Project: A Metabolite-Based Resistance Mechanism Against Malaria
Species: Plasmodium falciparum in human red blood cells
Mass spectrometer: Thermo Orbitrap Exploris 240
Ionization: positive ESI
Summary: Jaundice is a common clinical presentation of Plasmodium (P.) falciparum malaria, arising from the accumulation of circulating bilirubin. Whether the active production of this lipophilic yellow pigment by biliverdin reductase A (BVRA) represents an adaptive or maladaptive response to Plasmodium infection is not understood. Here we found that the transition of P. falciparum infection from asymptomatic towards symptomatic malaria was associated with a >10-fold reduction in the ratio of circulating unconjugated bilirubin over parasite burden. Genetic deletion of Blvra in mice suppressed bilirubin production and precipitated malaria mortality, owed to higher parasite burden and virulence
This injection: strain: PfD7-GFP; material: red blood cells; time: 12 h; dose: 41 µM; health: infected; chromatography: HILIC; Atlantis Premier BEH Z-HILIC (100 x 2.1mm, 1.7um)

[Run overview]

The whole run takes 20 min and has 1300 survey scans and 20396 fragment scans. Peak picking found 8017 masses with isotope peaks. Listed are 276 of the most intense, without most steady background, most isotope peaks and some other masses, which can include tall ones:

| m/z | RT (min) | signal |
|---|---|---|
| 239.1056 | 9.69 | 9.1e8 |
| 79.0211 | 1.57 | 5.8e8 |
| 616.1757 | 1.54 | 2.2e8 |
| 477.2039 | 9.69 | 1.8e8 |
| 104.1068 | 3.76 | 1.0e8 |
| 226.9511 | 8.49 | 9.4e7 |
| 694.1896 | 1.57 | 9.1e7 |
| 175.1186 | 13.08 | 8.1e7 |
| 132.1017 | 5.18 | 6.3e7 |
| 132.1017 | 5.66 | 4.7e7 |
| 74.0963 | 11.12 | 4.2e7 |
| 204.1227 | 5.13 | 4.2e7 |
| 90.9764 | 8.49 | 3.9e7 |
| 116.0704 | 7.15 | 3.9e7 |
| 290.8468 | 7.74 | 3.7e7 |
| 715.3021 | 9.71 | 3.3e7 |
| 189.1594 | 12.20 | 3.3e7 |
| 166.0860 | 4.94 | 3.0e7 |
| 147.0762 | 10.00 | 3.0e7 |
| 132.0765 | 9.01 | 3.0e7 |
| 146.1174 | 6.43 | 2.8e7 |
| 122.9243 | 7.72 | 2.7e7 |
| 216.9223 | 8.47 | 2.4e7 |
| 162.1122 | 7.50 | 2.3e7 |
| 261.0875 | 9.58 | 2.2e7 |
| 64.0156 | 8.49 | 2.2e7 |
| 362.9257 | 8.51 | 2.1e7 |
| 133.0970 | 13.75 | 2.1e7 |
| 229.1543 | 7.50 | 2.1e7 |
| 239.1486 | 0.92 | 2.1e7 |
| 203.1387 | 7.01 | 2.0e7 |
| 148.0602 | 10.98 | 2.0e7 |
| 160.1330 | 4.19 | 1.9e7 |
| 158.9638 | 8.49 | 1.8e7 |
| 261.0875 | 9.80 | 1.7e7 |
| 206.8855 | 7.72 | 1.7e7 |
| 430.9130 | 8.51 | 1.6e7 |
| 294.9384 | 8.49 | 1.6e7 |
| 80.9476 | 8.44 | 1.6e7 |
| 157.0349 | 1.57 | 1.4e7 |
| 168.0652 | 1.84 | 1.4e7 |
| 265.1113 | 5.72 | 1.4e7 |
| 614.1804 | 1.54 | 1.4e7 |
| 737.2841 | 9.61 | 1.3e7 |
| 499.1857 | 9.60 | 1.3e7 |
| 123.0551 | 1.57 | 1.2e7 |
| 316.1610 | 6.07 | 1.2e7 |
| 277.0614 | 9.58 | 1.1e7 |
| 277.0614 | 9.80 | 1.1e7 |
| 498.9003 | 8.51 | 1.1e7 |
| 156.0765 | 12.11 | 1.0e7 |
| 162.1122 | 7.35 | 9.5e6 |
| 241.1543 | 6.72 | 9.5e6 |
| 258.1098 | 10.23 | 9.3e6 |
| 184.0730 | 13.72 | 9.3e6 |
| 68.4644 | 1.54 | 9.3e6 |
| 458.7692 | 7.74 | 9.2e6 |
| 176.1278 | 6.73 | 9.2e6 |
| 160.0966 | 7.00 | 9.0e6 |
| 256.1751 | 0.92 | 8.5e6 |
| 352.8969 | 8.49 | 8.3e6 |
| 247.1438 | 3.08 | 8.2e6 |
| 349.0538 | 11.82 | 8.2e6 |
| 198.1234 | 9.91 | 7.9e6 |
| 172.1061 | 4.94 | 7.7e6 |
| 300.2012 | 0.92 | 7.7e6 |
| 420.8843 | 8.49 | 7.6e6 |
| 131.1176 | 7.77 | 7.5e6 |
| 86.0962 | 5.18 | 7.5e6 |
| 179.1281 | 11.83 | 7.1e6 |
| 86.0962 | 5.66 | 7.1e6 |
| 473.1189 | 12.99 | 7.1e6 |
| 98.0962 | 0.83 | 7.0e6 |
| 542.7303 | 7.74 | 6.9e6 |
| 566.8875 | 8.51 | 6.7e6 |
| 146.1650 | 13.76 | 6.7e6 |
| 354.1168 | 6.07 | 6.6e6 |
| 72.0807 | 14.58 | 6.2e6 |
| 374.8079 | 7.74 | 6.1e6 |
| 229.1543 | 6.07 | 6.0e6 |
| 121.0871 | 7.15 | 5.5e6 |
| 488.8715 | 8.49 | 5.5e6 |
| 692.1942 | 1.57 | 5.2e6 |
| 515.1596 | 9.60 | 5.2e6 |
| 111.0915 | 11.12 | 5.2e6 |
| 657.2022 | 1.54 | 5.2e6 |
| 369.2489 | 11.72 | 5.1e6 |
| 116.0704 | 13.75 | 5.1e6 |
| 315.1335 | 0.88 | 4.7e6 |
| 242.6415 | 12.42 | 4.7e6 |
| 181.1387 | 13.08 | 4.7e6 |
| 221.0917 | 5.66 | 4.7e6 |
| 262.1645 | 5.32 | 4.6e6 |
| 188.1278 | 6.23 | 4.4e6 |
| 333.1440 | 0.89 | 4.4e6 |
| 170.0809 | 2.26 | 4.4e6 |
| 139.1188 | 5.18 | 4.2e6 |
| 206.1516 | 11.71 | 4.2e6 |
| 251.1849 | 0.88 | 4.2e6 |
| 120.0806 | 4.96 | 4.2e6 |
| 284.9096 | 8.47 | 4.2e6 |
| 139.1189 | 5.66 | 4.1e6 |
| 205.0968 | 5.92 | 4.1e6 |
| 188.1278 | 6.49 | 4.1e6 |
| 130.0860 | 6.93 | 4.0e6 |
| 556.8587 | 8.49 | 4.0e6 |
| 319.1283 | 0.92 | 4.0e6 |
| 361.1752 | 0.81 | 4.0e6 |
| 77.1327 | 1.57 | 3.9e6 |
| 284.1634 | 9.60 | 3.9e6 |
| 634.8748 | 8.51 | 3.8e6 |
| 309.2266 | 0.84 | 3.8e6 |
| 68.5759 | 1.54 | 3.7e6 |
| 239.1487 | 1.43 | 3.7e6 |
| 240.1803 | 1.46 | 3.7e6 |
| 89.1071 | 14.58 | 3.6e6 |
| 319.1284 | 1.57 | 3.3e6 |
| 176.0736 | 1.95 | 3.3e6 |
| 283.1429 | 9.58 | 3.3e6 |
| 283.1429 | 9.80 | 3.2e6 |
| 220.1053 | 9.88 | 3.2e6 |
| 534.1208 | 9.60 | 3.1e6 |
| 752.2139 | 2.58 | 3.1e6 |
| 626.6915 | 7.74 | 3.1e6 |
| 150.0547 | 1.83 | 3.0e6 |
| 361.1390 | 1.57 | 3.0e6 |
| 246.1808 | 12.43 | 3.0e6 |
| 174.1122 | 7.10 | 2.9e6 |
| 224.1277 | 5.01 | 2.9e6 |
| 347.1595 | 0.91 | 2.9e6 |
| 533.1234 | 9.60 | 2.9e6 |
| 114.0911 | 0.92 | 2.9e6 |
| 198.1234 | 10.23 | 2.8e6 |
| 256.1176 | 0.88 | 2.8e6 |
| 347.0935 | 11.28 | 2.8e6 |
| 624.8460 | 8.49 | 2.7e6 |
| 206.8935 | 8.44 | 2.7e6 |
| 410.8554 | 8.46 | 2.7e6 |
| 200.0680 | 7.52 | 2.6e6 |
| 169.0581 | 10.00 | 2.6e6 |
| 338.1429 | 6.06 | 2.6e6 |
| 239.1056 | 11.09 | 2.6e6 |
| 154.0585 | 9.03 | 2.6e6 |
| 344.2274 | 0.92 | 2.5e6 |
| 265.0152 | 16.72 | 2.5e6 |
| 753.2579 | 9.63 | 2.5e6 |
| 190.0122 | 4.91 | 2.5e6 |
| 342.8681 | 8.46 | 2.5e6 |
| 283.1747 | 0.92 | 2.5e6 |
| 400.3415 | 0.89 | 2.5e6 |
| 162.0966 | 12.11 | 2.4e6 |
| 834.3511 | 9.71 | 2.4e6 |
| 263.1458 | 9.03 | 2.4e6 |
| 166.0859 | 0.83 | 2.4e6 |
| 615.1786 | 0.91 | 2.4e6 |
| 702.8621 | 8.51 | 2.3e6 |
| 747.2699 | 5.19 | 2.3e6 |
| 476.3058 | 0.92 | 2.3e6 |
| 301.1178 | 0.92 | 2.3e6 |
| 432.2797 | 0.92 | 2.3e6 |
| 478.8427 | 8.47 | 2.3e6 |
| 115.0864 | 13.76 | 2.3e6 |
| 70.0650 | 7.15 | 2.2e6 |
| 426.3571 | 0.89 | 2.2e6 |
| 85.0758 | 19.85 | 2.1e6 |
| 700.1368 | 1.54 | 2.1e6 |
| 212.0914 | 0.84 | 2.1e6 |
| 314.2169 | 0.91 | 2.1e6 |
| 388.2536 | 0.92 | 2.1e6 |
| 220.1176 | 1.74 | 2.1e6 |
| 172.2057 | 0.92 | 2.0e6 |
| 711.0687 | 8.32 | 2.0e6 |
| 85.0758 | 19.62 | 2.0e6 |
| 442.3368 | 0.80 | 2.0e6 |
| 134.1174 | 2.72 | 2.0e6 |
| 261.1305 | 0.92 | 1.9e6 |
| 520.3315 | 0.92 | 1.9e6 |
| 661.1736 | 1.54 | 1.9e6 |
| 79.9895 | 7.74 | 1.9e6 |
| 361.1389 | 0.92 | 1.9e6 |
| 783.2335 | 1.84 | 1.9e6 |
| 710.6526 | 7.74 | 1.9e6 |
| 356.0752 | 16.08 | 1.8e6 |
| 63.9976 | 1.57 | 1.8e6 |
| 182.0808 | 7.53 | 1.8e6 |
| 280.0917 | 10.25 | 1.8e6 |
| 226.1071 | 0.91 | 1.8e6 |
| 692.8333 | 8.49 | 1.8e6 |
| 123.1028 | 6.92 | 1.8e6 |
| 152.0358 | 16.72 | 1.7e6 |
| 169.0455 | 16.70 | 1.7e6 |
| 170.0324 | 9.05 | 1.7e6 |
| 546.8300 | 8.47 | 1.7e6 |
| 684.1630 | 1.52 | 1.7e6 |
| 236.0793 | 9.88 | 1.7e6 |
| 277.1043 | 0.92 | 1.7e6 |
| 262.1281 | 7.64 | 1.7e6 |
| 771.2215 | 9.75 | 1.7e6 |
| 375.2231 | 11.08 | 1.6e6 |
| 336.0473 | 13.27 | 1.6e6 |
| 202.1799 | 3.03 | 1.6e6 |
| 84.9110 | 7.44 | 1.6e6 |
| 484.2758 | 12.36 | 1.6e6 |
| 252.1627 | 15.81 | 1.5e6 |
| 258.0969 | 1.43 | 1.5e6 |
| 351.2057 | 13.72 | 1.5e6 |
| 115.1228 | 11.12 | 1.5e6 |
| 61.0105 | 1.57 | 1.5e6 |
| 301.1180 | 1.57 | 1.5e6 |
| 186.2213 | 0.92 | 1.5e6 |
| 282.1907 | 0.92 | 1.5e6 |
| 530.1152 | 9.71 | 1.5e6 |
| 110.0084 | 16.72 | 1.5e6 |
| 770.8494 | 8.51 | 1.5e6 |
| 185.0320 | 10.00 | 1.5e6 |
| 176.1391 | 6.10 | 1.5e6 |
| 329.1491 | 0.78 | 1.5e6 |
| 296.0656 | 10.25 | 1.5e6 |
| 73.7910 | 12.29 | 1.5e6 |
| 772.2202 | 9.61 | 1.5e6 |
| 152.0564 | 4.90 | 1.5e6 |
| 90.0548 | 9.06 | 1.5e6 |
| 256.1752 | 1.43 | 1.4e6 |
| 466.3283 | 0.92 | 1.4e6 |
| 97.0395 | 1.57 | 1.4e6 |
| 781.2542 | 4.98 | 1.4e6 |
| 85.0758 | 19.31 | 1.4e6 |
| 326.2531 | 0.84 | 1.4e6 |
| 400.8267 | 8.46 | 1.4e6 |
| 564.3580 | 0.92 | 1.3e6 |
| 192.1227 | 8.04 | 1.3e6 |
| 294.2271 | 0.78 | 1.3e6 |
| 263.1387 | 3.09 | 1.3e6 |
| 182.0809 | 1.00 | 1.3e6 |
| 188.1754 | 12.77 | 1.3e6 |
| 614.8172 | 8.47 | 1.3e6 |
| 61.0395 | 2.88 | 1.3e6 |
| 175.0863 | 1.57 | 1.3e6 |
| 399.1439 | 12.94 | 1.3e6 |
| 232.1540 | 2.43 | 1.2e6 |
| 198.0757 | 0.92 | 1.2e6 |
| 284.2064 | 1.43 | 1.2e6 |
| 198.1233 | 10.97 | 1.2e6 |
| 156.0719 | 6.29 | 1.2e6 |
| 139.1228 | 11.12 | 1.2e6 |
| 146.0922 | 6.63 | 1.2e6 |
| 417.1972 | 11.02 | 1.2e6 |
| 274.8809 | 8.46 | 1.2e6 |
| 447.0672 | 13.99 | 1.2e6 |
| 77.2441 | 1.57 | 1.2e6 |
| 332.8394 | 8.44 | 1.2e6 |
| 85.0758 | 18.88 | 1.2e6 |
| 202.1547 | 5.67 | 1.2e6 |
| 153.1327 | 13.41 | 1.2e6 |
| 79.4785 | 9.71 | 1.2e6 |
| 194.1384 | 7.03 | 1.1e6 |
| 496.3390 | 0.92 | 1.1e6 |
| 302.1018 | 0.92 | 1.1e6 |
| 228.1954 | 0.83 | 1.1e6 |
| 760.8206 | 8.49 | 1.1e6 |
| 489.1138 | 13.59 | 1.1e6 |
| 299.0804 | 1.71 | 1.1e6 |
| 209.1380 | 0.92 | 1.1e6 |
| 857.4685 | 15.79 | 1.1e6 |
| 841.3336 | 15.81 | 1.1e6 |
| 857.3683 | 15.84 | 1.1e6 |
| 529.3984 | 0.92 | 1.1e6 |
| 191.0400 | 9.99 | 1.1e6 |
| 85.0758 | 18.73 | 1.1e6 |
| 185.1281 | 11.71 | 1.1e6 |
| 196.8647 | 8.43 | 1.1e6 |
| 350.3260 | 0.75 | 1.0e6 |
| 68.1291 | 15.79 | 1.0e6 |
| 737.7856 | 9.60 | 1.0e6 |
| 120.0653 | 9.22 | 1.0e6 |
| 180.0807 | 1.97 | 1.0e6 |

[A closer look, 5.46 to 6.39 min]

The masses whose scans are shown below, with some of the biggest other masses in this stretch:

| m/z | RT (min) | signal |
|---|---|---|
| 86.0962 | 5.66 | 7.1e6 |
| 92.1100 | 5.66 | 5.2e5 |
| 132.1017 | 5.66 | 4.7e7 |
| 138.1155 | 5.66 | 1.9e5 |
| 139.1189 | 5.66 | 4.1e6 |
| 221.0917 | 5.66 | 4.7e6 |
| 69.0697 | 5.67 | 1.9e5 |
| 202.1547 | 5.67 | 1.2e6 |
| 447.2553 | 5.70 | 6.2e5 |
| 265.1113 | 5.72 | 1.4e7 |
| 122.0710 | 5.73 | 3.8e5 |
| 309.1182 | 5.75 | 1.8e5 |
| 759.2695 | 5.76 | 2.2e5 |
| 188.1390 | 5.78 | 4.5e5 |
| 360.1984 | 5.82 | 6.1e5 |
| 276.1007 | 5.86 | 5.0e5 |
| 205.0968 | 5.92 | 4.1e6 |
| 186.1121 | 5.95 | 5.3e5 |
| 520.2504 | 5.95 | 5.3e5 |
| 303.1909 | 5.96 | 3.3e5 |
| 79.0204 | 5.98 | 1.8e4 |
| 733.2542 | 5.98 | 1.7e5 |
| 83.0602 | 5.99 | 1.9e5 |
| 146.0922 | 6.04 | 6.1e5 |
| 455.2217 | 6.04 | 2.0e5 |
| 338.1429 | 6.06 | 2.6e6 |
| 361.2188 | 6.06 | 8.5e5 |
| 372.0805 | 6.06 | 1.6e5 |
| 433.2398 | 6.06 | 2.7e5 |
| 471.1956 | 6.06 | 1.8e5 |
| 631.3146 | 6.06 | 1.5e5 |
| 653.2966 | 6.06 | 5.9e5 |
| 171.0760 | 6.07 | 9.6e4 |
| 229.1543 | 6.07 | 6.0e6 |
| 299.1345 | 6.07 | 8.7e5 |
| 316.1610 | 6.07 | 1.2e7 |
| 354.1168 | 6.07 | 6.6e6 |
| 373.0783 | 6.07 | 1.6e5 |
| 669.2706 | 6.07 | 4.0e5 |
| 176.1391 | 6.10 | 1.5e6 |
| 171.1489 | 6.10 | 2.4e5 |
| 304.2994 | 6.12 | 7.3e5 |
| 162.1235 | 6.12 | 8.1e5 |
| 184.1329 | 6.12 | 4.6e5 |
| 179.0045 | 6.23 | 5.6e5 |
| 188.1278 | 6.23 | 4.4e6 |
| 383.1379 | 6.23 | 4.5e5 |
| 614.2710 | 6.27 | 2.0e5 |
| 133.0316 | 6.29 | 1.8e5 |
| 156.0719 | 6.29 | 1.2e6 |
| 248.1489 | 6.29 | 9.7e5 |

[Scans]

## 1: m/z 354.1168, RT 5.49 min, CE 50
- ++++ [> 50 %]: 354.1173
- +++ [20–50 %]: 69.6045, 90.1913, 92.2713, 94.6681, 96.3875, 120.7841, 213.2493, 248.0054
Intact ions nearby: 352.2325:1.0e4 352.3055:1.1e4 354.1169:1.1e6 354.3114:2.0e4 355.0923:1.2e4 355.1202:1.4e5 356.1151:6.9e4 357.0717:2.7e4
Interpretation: Ion formula C12H21KN5O5+; adduct and structure open. Another ion of the same compound would help confirm this. Much of the strong signal is not assigned to this ion.

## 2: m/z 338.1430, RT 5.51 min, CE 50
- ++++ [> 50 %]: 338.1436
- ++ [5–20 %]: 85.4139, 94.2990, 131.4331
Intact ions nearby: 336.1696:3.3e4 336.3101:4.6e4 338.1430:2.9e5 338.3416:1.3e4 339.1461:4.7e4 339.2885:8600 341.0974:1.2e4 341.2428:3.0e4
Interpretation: Appears at about the same time as scan 1, and together they fit one molecule, C12H21N5O5, as [M+K]+ there and [M+Na]+ here. That would make the ion C12H21N5NaO5+.

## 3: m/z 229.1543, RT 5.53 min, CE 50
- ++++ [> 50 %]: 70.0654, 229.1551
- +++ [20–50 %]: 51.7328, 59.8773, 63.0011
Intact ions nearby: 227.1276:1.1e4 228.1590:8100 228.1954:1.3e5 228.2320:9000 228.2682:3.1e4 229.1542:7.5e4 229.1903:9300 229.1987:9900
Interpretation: Ion formula C11H21N2O3+; adduct and structure open. This scan alone may not settle the call.

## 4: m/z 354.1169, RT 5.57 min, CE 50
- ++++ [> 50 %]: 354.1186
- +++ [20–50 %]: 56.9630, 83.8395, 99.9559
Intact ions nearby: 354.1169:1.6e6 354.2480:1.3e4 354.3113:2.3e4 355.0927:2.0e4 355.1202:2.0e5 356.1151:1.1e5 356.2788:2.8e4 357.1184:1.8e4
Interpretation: Ion formula C12H21KN5O5+; adduct and structure open. Another ion of the same compound would help confirm this.

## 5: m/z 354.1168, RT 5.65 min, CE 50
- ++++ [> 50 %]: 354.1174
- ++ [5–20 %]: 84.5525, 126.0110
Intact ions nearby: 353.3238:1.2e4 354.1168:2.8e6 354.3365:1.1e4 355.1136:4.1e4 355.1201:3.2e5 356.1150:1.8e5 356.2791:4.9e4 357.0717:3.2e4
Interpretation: Ion formula C12H21KN5O5+; adduct and structure open. Another ion of the same compound would help confirm this.

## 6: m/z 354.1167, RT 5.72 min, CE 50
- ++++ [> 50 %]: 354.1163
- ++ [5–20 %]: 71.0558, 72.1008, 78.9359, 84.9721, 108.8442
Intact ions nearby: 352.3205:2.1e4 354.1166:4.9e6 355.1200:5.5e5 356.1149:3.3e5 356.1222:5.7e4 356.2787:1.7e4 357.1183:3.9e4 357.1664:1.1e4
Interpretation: Ion formula C12H21KN5O5+; adduct and structure open. Another ion of the same compound would help confirm this.

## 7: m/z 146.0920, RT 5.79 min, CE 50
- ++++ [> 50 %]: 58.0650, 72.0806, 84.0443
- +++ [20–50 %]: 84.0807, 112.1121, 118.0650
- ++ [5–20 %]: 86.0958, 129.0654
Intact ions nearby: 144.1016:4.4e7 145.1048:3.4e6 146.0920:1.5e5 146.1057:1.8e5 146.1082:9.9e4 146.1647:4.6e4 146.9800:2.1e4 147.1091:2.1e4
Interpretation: Ion C5H12N3O2+, likely [M+H]+ of C5H11N3O2; structure open. The spectrum may be mixed.
Fragment ions:
m/z 58.0650 C3H8N+ (C2H4N2O2 lost)
m/z 72.0806 C4H10N+ (CH2N2O2 lost)
m/z 84.0443 C4H6NO+ (CH6N2O lost)
m/z 129.0654 C5H9N2O2+ (NH3 lost)

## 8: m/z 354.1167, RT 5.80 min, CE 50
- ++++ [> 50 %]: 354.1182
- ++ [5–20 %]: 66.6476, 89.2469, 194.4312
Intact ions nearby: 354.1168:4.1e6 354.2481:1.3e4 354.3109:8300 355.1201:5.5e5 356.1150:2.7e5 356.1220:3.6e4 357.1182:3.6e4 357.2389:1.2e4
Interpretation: Ion formula C12H21KN5O5+; adduct and structure open. Another ion of the same compound would help confirm this.

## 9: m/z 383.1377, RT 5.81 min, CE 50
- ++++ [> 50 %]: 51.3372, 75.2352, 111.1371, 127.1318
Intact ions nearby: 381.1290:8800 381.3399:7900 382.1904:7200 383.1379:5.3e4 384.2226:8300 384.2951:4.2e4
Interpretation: Tentative composition C16H23N4O5S+. This scan alone may not settle the call. Much of the strong signal is not assigned to this ion.

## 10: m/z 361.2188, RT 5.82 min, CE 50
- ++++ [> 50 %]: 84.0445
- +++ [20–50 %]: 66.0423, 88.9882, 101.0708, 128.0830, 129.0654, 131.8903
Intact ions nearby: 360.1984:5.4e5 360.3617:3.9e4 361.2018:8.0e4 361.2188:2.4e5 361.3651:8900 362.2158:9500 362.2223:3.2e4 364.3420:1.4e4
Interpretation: C14H29N6O5+ fits the precursor's mass; [M+H]+ of C14H28N6O5. Structure not assigned.
Fragment ions:
m/z 84.0445 C4H6NO+
m/z 101.0708 C4H9N2O+
m/z 129.0654 C5H9N2O2+

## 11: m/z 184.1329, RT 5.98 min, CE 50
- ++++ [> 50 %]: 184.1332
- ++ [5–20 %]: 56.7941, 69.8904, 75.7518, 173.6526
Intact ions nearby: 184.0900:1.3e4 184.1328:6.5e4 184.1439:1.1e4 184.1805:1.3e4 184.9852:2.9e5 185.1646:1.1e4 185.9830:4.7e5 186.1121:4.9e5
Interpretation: Tentative composition C10H18NO2+. This scan alone may not settle the call.

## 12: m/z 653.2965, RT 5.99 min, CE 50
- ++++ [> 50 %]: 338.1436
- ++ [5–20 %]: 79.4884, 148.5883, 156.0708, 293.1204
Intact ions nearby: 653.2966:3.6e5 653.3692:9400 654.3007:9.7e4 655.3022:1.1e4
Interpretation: This mass peaks at the same time as that of scan 1, and together they fit one molecule, C12H21N5O5, as [M+K]+ there and [2M+Na]+ here. The ion is then C24H42N10NaO10+.

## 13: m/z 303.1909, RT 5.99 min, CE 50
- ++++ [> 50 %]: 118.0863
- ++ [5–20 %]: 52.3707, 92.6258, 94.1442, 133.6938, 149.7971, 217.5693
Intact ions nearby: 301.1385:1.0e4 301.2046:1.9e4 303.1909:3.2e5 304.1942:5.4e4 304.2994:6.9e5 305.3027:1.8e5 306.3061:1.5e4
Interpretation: Ion formula C14H27N2O5+; adduct and structure open. This scan alone may not settle the call.
Fragment ions:
m/z 118.0863 C5H12NO2+ (C9H15NO3 lost)

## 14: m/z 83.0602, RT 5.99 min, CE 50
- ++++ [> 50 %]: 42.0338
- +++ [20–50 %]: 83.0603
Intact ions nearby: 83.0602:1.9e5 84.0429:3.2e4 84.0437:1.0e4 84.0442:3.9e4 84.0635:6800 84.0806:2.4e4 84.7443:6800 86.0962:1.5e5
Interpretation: Ion formula C4H7N2+; adduct and structure open. This scan alone may not settle the call.
Fragment ions:
m/z 42.0338 C2H4N+ (C2H3N lost)
m/z 83.0603 precursor

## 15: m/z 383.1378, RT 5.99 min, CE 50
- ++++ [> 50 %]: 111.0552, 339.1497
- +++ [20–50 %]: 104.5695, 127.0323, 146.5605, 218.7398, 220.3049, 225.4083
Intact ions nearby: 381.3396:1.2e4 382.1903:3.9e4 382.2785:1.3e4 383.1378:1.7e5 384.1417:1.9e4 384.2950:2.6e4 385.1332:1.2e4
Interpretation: Tentative composition C16H23N4O5S+. This scan alone may not settle the call.

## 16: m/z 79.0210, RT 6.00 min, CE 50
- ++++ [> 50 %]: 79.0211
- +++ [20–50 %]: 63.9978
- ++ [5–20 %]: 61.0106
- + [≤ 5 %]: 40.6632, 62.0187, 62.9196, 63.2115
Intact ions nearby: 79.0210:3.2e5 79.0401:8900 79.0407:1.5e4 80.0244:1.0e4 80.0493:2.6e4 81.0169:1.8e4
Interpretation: Best structure, with high confidence: Dimethyl sulfoxide, C[S+](C)[O-] (C2H6OS, [M+H]+).
Possible structures for C2H6OS [M+H]+ (probability):
0.90 Dimethyl sulfoxide, C[S+](C)[O-]
0.10 not listed
Fragment ions:
m/z 61.0106 C2H5S+ (H2O lost)
m/z 79.0211 precursor

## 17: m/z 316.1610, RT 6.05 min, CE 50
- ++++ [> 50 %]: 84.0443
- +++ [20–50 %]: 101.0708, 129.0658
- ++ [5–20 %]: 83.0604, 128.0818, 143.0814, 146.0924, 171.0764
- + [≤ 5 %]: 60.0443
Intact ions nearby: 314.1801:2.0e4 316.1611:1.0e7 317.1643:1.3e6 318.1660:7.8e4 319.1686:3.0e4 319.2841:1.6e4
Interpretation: Elutes with scan 12, and together they fit one molecule, C12H21N5O5, as [2M+Na]+ there and [M+H]+ here. [M+H]+ of C12H21N5O5; probably N2-Acetyl-glutaminyl-glutamamide, CC(=O)NC(CCC(N)=O)C(=O)NC(CCC(N)=O)C(N)=O or a near isomer. Class: Carboxylic acids and derivatives.
Fragment ions:
m/z 60.0443 C2H6NO+
m/z 83.0604 C4H7N2+
m/z 84.0443 C4H6NO+
m/z 101.0708 C4H9N2O+
m/z 128.0818 C5H10N3O+ (C7H12N2O4 lost)
m/z 129.0658 C5H9N2O2+ (C7H13N3O3 lost)
m/z 143.0814 C6H11N2O2+ (C6H11N3O3 lost)
m/z 146.0924 C5H12N3O2+ (C7H10N2O3 lost)
m/z 171.0764 C7H11N2O3+ (C5H11N3O2 lost)

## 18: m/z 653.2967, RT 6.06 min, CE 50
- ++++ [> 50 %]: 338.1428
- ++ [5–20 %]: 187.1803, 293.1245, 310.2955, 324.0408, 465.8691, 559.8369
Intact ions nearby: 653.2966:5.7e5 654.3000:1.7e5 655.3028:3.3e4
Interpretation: Appears at about the same time as scan 17, and together they fit one molecule, C12H21N5O5, as [M+H]+ there and [2M+Na]+ here. That would make the ion C24H42N10NaO10+.
Fragment ions:
m/z 187.1803 C10H23N2O+
m/z 293.1245 C13H17N4O4+
m/z 310.2955 C17H36N5+

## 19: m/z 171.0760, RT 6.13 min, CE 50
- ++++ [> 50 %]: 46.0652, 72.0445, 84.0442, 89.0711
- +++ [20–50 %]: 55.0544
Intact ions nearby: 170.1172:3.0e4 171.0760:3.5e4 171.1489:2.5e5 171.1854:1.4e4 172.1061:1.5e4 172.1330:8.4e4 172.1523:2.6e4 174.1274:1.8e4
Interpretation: Appears at about the same time as scan 17, whose fragments include this mass, so it may be a piece broken off in the ion source. From this scan alone: Ion formula C7H11N2O3+; adduct and structure open.
Possible structures (probability):
0.10 CC(=O)NC(=O)C1CCC(=O)N1 as [M+H]+ (in silico)
0.05 Aceglutamide, CC(=O)NC(CCC(N)=O)C(=O)O as [M+H-H2O]+
0.85 not listed
Fragment ions:
m/z 46.0652 C2H8N+ (C5H3NO3 lost)
m/z 55.0544 C4H7+ (C3H4N2O3 lost)
m/z 72.0445 C3H6NO+ (C4H5NO2 lost)
m/z 84.0442 C4H6NO+ (C3H5NO2 lost)
m/z 89.0711 C3H9N2O+ (C4H2O2 lost)

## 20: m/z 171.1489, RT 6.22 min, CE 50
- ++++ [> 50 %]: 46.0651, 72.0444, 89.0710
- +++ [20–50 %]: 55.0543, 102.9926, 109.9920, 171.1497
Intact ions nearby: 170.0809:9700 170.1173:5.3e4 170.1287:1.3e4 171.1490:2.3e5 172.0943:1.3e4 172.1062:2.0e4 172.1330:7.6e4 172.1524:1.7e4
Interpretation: Best structure, with high confidence: 3-Cyclohexyl-1,1-dimethylurea, CN(C)C(=O)NC1CCCCC1 (C9H18N2O, [M+H]+). Class: Organic carbonic acids and derivatives.
Possible structures for C9H18N2O [M+H]+ (probability):
0.90 3-Cyclohexyl-1,1-dimethylurea, CN(C)C(=O)NC1CCCCC1
0.10 not listed
Fragment ions:
m/z 46.0651 C2H8N+ (C7H11NO lost)
m/z 55.0543 C4H7+ (C5H12N2O lost)
m/z 72.0444 C3H6NO+ (C6H13N lost)
m/z 89.0710 C3H9N2O+ (C6H10 lost)
m/z 171.1497 precursor

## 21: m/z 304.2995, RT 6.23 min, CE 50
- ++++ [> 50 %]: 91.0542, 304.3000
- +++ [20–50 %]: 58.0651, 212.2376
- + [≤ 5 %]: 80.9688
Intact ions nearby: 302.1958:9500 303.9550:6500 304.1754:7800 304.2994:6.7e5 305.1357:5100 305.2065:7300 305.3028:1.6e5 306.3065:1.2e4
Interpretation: Benzododecinium, CCCCCCCCCCCC[N+](C)(C)Cc1ccccc1 or a close isomer (C21H38N, [M]+). Class: Benzene and substituted derivatives.
Fragment ions:
m/z 58.0651 C3H8N+
m/z 91.0542 C7H7+
m/z 212.2376 C14H30N+ (C7H8 lost)
m/z 304.3000 precursor

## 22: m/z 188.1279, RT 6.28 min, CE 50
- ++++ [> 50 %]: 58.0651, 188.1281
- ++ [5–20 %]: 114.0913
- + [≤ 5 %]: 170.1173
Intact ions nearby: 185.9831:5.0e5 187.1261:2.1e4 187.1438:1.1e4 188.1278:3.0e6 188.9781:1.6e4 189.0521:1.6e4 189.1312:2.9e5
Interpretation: Ion formula C9H18NO3+; adduct and structure open.
Fragment ions:
m/z 58.0651 C3H8N+ (C6H10O3 lost)
m/z 114.0913 C6H12NO+ (C3H6O2 lost)
m/z 170.1173 C9H16NO2+ (H2O lost)
m/z 188.1281 precursor

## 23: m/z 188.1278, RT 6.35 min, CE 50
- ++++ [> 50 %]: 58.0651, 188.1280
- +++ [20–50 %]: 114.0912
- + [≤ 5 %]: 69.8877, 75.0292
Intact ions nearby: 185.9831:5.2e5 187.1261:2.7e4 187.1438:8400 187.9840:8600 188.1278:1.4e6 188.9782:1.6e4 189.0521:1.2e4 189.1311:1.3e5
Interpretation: Ion formula C9H18NO3+; adduct and structure open.
Fragment ions:
m/z 58.0651 C3H8N+ (C6H10O3 lost)
m/z 114.0912 C6H12NO+ (C3H6O2 lost)
m/z 188.1280 precursor

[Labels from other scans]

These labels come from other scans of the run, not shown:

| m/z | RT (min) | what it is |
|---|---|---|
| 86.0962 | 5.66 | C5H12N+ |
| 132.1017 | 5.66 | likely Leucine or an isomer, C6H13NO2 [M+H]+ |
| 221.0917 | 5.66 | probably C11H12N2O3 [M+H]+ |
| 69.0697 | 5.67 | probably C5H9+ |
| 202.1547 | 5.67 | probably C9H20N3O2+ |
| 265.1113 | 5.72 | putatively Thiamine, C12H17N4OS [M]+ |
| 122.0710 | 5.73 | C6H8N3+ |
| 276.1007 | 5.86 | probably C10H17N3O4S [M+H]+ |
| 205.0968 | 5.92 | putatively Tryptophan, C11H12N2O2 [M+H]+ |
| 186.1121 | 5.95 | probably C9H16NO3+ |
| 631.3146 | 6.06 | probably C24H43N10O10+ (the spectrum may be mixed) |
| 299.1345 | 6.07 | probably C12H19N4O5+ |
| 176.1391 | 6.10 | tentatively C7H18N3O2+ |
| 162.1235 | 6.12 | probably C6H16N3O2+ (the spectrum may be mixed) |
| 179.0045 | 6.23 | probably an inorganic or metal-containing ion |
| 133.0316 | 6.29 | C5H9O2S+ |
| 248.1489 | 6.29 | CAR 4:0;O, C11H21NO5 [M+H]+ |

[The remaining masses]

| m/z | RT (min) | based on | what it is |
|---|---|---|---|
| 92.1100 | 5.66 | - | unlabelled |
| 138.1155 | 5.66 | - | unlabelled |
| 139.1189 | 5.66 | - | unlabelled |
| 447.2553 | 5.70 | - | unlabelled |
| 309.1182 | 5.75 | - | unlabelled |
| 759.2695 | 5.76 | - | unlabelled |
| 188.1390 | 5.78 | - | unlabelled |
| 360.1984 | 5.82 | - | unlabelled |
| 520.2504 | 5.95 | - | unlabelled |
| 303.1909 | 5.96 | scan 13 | probably C14H27N2O5+ |
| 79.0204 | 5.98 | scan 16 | Dimethyl sulfoxide, C2H6OS [M+H]+, usually a lab contaminant |
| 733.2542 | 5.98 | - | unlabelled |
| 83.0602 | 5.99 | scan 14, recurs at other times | probably C4H7N2+ (perhaps background, or a peak's tail) |
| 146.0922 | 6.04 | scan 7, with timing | C5H12N3O2+, probably an in-source fragment of the molecule that gives 316.1610 (likely N2-Acetyl-glutaminyl-glutamamide or an isomer) |
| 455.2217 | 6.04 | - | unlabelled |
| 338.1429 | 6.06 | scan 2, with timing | probably [M+Na]+ of the molecule that gives 316.1610 (likely N2-Acetyl-glutaminyl-glutamamide or an isomer) |
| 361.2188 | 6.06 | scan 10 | probably C14H28N6O5 [M+H]+ |
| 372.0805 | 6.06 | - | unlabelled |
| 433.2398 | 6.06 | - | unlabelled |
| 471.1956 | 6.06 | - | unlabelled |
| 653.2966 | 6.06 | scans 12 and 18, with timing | probably [2M+Na]+ of the molecule that gives 316.1610 (likely N2-Acetyl-glutaminyl-glutamamide or an isomer) |
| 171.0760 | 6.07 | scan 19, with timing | C7H11N2O3+, probably an in-source fragment of the molecule that gives 316.1610 (likely N2-Acetyl-glutaminyl-glutamamide or an isomer) |
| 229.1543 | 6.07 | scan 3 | probably C11H21N2O3+ |
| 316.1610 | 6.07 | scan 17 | likely N2-Acetyl-glutaminyl-glutamamide or an isomer, C12H21N5O5 [M+H]+ |
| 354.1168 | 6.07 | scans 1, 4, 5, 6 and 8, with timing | probably [M+K]+ of the molecule that gives 316.1610 (likely N2-Acetyl-glutaminyl-glutamamide or an isomer) |
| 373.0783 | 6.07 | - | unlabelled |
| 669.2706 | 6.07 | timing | probably [2M+K]+ of the molecule that gives 316.1610 (likely N2-Acetyl-glutaminyl-glutamamide or an isomer) |
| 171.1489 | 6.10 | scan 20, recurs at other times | 3-Cyclohexyl-1,1-dimethylurea, C9H18N2O [M+H]+ (perhaps background, or a peak's tail) |
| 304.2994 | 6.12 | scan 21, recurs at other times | Benzododecinium or an isomer, C21H38N [M]+, usually a lab contaminant (perhaps background, or a peak's tail) |
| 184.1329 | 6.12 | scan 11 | tentatively C10H18NO2+ |
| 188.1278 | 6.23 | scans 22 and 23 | C9H18NO3+ |
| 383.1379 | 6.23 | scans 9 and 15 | tentatively C16H23N4O5S+ (the spectrum may be mixed) |
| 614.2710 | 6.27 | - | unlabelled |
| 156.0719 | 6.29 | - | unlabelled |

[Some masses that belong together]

- At 6.07 min, 7 masses probably come from one molecule, likely N2-Acetyl-glutaminyl-glutamamide or an isomer (C12H21N5O5): 316.1610 [M+H]+, 338.1429 [M+Na]+, 354.1168 [M+K]+, 653.2966 [2M+Na]+, 669.2706 [2M+K]+, 146.0922 fragment and 171.0760 fragment.